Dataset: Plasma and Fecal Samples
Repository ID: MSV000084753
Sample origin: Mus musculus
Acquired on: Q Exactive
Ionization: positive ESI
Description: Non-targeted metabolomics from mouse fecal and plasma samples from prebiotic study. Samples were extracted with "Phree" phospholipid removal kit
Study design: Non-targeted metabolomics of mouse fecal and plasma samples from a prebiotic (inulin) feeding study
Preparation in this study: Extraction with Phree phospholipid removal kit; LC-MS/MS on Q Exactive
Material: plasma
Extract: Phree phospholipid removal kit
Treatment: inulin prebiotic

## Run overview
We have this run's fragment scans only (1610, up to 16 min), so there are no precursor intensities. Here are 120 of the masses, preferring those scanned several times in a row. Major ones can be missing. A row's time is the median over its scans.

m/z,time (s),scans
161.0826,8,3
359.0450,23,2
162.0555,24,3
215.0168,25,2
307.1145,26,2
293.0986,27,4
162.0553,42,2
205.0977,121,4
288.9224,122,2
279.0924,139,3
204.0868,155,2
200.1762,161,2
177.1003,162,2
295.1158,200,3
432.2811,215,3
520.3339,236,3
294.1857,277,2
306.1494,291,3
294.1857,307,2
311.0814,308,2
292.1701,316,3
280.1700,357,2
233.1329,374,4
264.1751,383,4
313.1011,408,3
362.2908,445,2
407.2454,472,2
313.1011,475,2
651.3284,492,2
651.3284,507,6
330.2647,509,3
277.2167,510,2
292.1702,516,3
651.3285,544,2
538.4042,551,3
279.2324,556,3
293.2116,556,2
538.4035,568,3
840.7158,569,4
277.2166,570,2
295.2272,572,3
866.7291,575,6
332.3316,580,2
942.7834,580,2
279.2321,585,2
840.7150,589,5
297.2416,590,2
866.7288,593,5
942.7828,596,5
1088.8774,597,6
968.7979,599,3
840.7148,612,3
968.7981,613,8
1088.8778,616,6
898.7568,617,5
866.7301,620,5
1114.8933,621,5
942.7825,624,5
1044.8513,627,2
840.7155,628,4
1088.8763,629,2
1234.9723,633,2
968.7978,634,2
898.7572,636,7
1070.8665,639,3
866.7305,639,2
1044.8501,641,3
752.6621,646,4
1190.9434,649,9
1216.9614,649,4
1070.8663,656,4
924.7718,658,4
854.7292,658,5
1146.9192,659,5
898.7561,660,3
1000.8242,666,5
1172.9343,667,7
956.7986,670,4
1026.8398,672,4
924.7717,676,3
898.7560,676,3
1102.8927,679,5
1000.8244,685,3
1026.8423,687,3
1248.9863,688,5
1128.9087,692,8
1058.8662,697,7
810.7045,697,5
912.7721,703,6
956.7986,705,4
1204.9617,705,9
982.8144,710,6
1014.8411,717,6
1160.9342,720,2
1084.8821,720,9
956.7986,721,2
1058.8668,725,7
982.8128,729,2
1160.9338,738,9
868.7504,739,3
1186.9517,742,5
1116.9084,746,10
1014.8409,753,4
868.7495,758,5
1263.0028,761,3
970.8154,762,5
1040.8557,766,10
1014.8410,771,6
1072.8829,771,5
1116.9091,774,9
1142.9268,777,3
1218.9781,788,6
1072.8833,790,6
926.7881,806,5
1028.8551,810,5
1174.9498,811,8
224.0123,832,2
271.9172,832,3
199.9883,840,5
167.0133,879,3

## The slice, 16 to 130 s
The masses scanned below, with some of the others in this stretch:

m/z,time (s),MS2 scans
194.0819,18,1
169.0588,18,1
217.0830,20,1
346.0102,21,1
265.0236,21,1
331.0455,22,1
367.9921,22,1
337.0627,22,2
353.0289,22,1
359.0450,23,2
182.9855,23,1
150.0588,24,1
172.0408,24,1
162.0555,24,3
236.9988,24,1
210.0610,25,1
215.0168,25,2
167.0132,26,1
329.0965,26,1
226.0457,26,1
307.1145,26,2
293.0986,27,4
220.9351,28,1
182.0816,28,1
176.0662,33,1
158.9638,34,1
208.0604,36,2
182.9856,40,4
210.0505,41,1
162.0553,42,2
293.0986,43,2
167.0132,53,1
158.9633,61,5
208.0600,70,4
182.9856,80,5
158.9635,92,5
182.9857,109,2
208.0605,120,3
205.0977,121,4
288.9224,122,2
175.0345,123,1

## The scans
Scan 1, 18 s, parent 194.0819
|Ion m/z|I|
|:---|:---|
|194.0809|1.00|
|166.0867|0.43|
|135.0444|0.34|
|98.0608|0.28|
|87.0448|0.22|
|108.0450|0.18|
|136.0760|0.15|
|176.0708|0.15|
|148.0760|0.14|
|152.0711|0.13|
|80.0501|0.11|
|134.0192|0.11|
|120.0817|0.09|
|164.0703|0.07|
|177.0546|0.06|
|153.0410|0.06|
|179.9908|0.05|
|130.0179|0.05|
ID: The ion is C10H12NO3+.
Annotated peaks:
80.0501 = C5H6N+
87.0448 = C4H7O2+
98.0608 = C5H8NO+ (loss of C5H4O2)
108.0450 = C6H6NO+ (loss of C4H6O2)
120.0817 = C8H10N+ (loss of C2H2O3)
135.0444 = C8H7O2+ (loss of C2H5NO)
136.0760 = C8H10NO+ (loss of C2H2O2)
148.0760 = C9H10NO+ (loss of CH2O2)
152.0711 = C8H10NO2+ (loss of C2H2O)
164.0703 = C9H10NO2+ (loss of CH2O)
166.0867 = C9H12NO2+ (loss of CO)
176.0708 = C10H10NO2+ (loss of H2O)
177.0546 = C10H9O3+ (loss of NH3)
194.0809 = C10H12NO3+ precursor

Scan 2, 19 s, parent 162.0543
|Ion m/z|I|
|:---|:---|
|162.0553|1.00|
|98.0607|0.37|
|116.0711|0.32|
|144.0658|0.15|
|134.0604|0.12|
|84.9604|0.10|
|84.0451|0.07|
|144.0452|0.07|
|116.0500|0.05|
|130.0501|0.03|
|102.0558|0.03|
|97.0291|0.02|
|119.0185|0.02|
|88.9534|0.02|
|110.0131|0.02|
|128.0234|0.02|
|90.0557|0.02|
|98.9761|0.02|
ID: Likely formula C9H7NO2 ([M+H]+, ion C9H8NO2+).

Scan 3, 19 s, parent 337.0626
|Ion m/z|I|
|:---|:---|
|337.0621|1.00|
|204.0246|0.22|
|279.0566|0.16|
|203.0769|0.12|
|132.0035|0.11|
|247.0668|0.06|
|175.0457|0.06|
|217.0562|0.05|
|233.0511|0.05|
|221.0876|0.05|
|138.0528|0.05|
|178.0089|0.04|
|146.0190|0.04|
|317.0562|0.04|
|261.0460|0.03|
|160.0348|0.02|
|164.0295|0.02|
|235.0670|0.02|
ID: Losses from the precursor: HF to 317.0562. Formula candidates: C16H14N2NaO3S+, score 0.08. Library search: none.

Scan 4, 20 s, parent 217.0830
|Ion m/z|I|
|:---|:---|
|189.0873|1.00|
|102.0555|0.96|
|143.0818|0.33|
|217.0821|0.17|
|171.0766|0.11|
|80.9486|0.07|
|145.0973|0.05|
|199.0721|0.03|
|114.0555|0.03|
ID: Likely formula C8H12N2O5 ([M+H]+, ion C8H13N2O5+). Likely class: Carboxylic acids and derivatives.
Structure candidates, most likely first:
2-[4-(carboxymethyl)-3-oxopiperazin-1-yl]acetic acid, O=C(O)CN1CCN(CC(=O)O)C(=O)C1 as [M+H]+, p=22%
Ethylenediaminetriacetic acid, O=C(O)CNCCN(CC(=O)O)CC(=O)O as [M+H-H2O]+, p=11%
none of these, p=67%
Annotated peaks:
102.0555 = C4H8NO2+
143.0818 = C6H11N2O2+ (loss of C2H2O3)
145.0973 = C6H13N2O2+ (loss of C2O3)
171.0766 = C7H11N2O3+ (loss of CH2O2)
189.0873 = C7H13N2O4+ (loss of CO)
217.0821 = C8H13N2O5+ precursor

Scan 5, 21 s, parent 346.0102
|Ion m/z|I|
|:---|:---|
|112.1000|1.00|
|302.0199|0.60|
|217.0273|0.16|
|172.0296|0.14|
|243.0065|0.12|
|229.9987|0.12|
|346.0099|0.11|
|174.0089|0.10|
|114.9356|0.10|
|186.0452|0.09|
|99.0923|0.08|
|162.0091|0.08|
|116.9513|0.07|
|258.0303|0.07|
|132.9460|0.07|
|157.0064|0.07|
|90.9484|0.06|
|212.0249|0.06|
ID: Reads as iron adduct ion (FeC10H14N2O8+). A better scan would help confirm this.

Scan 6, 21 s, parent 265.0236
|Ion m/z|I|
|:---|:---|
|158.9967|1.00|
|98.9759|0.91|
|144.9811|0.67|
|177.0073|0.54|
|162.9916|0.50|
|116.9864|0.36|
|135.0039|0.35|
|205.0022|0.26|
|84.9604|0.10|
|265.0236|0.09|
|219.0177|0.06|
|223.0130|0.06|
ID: Reads as calcium adduct ion (CaC7H13O8+).

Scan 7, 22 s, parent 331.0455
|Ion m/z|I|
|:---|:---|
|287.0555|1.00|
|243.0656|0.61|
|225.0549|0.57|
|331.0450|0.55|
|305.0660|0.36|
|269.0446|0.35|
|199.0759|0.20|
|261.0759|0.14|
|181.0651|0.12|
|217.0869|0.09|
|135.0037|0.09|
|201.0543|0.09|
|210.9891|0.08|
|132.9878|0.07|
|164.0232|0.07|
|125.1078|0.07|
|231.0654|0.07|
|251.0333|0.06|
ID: Reads as calcium adduct ion (CaC10H15N2O8+). A better scan would help confirm this.

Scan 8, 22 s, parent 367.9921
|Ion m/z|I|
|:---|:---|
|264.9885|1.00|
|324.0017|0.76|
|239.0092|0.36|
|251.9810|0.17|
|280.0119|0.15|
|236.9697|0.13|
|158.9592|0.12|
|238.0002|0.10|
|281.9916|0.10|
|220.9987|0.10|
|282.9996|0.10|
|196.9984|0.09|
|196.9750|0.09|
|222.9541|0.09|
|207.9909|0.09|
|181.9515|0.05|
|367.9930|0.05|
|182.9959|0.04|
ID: Likely metal adduct ion.

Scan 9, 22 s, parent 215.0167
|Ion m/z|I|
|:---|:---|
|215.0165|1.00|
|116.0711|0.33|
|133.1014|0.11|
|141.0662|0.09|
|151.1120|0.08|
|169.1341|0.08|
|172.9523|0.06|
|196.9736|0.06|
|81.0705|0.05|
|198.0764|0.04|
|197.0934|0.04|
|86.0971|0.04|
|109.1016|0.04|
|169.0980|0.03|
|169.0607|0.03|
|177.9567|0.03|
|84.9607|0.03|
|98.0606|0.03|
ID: Likely inorganic or metal-containing ion. A better scan would help confirm this.

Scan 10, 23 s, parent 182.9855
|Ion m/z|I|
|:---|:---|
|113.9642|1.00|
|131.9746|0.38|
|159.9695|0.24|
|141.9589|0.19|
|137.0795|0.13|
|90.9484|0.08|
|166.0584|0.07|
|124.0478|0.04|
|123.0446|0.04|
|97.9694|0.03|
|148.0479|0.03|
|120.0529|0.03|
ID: Likely inorganic or metal-containing ion.

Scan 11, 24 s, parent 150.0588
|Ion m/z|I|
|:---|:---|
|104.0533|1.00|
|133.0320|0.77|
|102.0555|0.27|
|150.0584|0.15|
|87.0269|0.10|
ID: Best structure, with high confidence: Methionine, CSCCC(N)C(=O)O (C5H11NO2S, [M+H]+). Likely class: Carboxylic acids and derivatives.
Structure candidates for C5H11NO2S [M+H]+, most likely first:
Methionine, CSCCC(N)C(=O)O, p=91%
none of these, p=9%
Annotated peaks:
87.0269 = C4H7S+ (loss of CH5NO2)
102.0555 = C4H8NO2+ (loss of CH4S)
104.0533 = C4H10NS+ (loss of CH2O2)
133.0320 = C5H9O2S+ (loss of NH3)
150.0584 = C5H12NO2S+ precursor

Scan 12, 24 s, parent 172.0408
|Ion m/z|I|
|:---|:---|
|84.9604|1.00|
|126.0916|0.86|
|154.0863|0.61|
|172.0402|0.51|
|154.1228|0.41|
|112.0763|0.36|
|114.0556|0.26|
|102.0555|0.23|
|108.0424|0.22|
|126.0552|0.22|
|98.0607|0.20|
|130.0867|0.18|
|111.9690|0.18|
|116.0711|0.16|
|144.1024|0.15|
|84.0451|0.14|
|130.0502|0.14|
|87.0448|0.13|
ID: Appears at about the same time as scan 11, and the two masses fit one molecule, C5H11NO2S, as [M+H]+ there and [M+Na]+ here. The ion is then C5H11NNaO2S+.

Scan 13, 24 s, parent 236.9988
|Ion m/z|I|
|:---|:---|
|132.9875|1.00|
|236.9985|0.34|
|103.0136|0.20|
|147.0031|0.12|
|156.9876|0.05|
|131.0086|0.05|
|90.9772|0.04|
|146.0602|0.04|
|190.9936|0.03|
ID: Likely inorganic or metal-containing ion. A better scan would help confirm this.

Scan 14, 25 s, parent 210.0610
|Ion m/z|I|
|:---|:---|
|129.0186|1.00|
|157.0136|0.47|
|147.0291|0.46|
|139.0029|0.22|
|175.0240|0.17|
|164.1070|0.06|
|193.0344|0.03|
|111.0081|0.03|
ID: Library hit: Citric acid; C6H8O7; [M+NH4]+; C(O)(CC(=O)O)(CC(=O)O)C(=O)O.
Annotated peaks:
111.0081 = C5H3O3+
129.0186 = C5H5O4+
147.0291 = C5H7O5+ (loss of CH5NO2)
157.0136 = C6H5O5+ (loss of 2 H2O + NH3)
175.0240 = C6H7O6+ (loss of H2O + NH3)
193.0344 = C6H9O7+ (loss of NH3)

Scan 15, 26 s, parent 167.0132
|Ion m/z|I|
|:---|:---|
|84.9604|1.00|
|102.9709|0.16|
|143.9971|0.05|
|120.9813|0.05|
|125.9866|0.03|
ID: Likely inorganic or metal-containing ion.

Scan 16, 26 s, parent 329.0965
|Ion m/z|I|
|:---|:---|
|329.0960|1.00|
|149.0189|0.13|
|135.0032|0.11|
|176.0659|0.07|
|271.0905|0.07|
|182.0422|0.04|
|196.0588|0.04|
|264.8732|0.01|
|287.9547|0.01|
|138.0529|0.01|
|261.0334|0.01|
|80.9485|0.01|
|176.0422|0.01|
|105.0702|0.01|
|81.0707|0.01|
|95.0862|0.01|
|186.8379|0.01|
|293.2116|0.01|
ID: [M+Na]+ of C11H18N2O8; best candidate, uncertain: O=C(O)CN(CCCN(CC(=O)O)CC(=O)O)CC(=O)O.
Structure candidates for C11H18N2O8 [M+Na]+, most likely first:
O=C(O)CN(CCCN(CC(=O)O)CC(=O)O)CC(=O)O, p=51%
CC(CN(CC(=O)O)CC(=O)O)N(CC(=O)O)CC(=O)O, p=4%
none of these, p=45%
Annotated peaks:
81.0707 = C6H9+
95.0862 = C7H11+
105.0702 = C8H9+
135.0032 = C2H3N2O5+
138.0529 = C5H9NNaO2+
149.0189 = C3H5N2O5+
182.0422 = C6H9NNaO4+
196.0588 = C7H11NNaO4+
261.0334 = C6H10N2NaO8+ (loss of C5H8)
271.0905 = C9H16N2NaO6+ (loss of C2H2O2)
329.0960 = C11H18N2NaO8+ precursor

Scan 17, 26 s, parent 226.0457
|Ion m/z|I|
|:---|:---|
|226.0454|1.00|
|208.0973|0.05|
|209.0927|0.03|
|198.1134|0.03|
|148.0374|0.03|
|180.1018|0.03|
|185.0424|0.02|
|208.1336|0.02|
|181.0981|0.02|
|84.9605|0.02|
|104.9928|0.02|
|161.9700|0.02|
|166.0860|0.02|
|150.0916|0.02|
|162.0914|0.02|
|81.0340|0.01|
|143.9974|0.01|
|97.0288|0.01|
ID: Fragments with one fitting formula: 97.0288 C5H5O2+. No confident formula. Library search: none.

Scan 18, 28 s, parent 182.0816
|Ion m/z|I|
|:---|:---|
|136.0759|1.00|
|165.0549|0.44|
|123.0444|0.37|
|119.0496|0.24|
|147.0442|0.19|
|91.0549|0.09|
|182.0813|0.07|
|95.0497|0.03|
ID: [M+H]+ of Tyrosine (C9H11NO3); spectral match. NC(Cc1ccc(O)cc1)C(=O)O.
Annotated peaks:
91.0549 = C7H7+ (loss of C2H5NO3)
95.0497 = C6H7O+ (loss of C3H5NO2)
119.0496 = C8H7O+ (loss of CH5NO2)
123.0444 = C7H7O2+ (loss of C2H5NO)
136.0759 = C8H10NO+ (loss of CH2O2)
147.0442 = C9H7O2+ (loss of H2O + NH3)
165.0549 = C9H9O3+ (loss of NH3)
182.0813 = C9H12NO3+ precursor

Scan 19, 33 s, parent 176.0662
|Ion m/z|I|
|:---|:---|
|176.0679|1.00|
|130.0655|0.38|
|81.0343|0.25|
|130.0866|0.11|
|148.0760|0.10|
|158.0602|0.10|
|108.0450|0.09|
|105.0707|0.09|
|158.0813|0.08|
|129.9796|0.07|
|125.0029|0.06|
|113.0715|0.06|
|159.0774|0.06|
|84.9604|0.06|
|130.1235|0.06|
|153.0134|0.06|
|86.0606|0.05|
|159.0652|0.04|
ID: Fragments with one fitting formula: 113.0715 C5H9N2O+, 108.0450 C6H6NO+, 105.0707 C8H9+. No confident formula. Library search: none.

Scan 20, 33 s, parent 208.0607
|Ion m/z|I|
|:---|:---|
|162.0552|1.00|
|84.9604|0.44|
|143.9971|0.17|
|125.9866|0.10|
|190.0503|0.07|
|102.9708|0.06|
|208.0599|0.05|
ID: Likely formula C10H9NO4 ([M+H]+, ion C10H10NO4+).
Structure candidates for C10H9NO4 [M+H]+, most likely first:
2-(6-hydroxy-2-oxo-1,3-dihydroindol-3-yl)acetic acid, O=C(O)CC1C(=O)Nc2cc(O)ccc21, p=9%
2-(7-hydroxy-2-oxo-1,3-dihydroindol-3-yl)acetic acid, O=C(O)CC1C(=O)Nc2c(O)cccc21, p=6%
2-(5-hydroxy-2-oxo-1,3-dihydroindol-3-yl)acetic acid, O=C(O)CC1C(=O)Nc2ccc(O)cc21 (in silico), p=4%
2-(5,6-dihydroxy-1H-indol-3-yl)acetic acid, O=C(O)Cc1c[nH]c2cc(O)c(O)cc12, p=3%
none of these, p=78%
Annotated peaks:
162.0552 = C9H8NO2+ (loss of CH2O2)
190.0503 = C10H8NO3+ (loss of H2O)
208.0599 = C10H10NO4+ precursor

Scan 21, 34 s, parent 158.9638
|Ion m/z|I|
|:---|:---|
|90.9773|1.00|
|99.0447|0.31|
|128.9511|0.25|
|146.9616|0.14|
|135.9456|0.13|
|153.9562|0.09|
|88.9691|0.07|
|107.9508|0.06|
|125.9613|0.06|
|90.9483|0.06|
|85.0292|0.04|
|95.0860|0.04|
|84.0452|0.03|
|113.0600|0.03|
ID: Likely salt cluster ion.

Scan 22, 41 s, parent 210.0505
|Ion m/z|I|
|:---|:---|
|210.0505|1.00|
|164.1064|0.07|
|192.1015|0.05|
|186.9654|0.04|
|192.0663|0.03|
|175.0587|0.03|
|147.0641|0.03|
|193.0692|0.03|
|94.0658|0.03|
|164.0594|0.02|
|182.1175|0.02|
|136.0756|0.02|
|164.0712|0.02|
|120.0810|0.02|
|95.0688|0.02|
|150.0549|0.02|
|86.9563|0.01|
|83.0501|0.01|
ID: No confident formula. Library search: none.

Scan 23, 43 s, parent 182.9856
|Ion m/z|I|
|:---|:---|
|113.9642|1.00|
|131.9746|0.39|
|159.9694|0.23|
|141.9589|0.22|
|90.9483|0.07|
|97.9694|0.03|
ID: Likely inorganic or metal-containing ion.

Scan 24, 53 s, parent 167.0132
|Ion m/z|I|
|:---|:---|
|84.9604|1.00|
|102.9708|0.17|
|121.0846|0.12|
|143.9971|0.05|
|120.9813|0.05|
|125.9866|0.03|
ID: Likely inorganic or metal-containing ion.

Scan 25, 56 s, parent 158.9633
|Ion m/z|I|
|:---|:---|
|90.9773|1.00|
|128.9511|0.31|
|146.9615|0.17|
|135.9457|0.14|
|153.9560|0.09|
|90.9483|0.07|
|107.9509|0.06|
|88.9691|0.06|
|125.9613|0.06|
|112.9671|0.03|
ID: Likely salt cluster ion.

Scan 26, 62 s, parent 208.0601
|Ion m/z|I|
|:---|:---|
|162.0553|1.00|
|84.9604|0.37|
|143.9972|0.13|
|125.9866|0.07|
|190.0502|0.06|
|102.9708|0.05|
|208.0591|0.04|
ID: Likely formula C10H9NO4 ([M+H]+, ion C10H10NO4+).
Structure candidates for C10H9NO4 [M+H]+, most likely first:
2-(6-hydroxy-2-oxo-1,3-dihydroindol-3-yl)acetic acid, O=C(O)CC1C(=O)Nc2cc(O)ccc21, p=9%
2-(7-hydroxy-2-oxo-1,3-dihydroindol-3-yl)acetic acid, O=C(O)CC1C(=O)Nc2c(O)cccc21, p=6%
2-(5-hydroxy-2-oxo-1,3-dihydroindol-3-yl)acetic acid, O=C(O)CC1C(=O)Nc2ccc(O)cc21 (in silico), p=4%
2-(5,6-dihydroxy-1H-indol-3-yl)acetic acid, O=C(O)Cc1c[nH]c2cc(O)c(O)cc12, p=3%
none of these, p=78%
Annotated peaks:
162.0553 = C9H8NO2+ (loss of CH2O2)
190.0502 = C10H8NO3+ (loss of H2O)
208.0591 = C10H10NO4+ precursor

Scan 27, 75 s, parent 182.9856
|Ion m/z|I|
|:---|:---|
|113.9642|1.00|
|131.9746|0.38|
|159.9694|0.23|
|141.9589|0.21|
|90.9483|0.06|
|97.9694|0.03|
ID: Likely inorganic or metal-containing ion.

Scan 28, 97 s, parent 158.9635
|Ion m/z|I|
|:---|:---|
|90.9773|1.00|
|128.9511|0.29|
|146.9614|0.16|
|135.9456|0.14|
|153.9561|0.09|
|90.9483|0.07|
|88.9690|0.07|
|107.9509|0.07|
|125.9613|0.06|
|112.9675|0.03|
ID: Likely salt cluster ion.

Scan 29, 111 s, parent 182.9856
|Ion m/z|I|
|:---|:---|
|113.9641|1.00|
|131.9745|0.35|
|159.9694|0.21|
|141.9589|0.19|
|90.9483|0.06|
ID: Likely inorganic or metal-containing ion.

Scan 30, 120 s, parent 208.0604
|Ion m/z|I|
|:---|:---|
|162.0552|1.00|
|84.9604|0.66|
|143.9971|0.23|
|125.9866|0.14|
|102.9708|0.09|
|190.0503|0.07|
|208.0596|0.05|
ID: Likely formula C10H9NO4 ([M+H]+, ion C10H10NO4+). Much of the strong signal is not assigned to this ion.

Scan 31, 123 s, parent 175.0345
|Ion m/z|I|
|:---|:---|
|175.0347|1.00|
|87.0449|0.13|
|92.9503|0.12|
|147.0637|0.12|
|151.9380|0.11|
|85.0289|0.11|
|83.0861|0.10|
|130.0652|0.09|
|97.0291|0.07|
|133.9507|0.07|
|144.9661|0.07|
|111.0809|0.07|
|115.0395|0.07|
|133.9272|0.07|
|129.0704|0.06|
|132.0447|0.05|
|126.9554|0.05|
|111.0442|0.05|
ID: Likely inorganic or metal-containing ion. A better scan would help confirm this.

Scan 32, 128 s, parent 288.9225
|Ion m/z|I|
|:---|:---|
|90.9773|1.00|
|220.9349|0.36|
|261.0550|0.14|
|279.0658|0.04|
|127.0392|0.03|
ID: Likely inorganic or metal-containing ion.

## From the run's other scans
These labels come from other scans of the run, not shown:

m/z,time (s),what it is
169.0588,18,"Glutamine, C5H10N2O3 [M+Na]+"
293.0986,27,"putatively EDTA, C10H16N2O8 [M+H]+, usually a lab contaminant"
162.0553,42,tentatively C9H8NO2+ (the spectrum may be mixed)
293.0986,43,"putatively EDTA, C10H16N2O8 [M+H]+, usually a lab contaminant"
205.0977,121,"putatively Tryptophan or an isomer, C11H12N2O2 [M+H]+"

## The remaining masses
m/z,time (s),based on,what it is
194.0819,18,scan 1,C10H12NO3+
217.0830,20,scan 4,probably C8H12N2O5 [M+H]+
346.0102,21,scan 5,probably an iron adduct ion
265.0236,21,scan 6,probably a calcium adduct ion
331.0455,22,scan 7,probably a calcium adduct ion
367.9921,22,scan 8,probably a metal adduct ion
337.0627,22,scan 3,unlabelled
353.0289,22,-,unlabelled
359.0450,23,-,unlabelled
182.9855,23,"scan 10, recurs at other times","probably an inorganic or metal-containing ion (perhaps background, or a peak's tail)"
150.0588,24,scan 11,"Methionine, C5H11NO2S [M+H]+"
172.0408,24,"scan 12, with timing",probably [M+Na]+ of the molecule that gives 150.0588 (Methionine)
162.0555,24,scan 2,probably C9H7NO2 [M+H]+
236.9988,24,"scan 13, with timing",probably [M+2Na-H]+ of the molecule that gives 210.0610 (putatively Citric acid)
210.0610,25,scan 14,"putatively Citric acid, C6H8O7 [M+NH4]+"
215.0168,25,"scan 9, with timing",probably [M+Na]+ of the molecule that gives 210.0610 (putatively Citric acid)
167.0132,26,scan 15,probably an inorganic or metal-containing ion
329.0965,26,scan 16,"tentatively O=C(O)CN(CCCN(CC(=O)O)CC(=O)O)CC(=O)O, C11H18N2O8 [M+Na]+, usually a lab contaminant"
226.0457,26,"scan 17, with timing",probably [M+2Na-H]+ of the molecule that gives 182.0816 (putatively Tyrosine)
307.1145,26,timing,"probably [M+H]+ of the molecule that gives 329.0965 (tentatively O=C(O)CN(CCCN(CC(=O)O)CC(=O)O)CC(=O)O), usually a lab contaminant"
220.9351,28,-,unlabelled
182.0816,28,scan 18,"putatively Tyrosine, C9H11NO3 [M+H]+"
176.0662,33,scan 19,unlabelled
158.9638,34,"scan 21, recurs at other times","probably a salt cluster ion (perhaps background, or a peak's tail)"
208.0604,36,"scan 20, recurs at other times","probably C10H9NO4 [M+H]+ (perhaps background, or a peak's tail)"
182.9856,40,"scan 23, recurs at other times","probably an inorganic or metal-containing ion (perhaps background, or a peak's tail)"
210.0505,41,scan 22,unlabelled
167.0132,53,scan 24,probably an inorganic or metal-containing ion
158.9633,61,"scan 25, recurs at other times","probably a salt cluster ion (perhaps background, or a peak's tail)"
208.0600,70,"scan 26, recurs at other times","probably C10H9NO4 [M+H]+ (perhaps background, or a peak's tail)"
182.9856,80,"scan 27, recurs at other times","probably an inorganic or metal-containing ion (perhaps background, or a peak's tail)"
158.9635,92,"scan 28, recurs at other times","probably a salt cluster ion (perhaps background, or a peak's tail)"
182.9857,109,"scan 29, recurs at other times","probably an inorganic or metal-containing ion (perhaps background, or a peak's tail)"
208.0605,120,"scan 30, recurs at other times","probably C10H9NO4 [M+H]+ (the spectrum may be mixed) (perhaps background, or a peak's tail)"
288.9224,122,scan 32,probably an inorganic or metal-containing ion
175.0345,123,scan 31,probably an inorganic or metal-containing ion

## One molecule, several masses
- At 24 s, 2 masses probably come from one molecule, Methionine (C5H11NO2S): 150.0588 [M+H]+ and 172.0408 [M+Na]+.
- At 25 s, 3 masses probably come from one molecule, putatively Citric acid (C6H8O7): 210.0610 [M+NH4]+, 215.0168 [M+Na]+ and 236.9988 [M+2Na-H]+.
- At 26 s, 2 masses probably come from one molecule, tentatively O=C(O)CN(CCCN(CC(=O)O)CC(=O)O)CC(=O)O (C11H18N2O8), usually a lab contaminant: 329.0965 [M+Na]+ and 307.1145 [M+H]+.
- At 28 s, 2 masses probably come from one molecule, putatively Tyrosine (C9H11NO3): 182.0816 [M+H]+ and 226.0457 [M+2Na-H]+.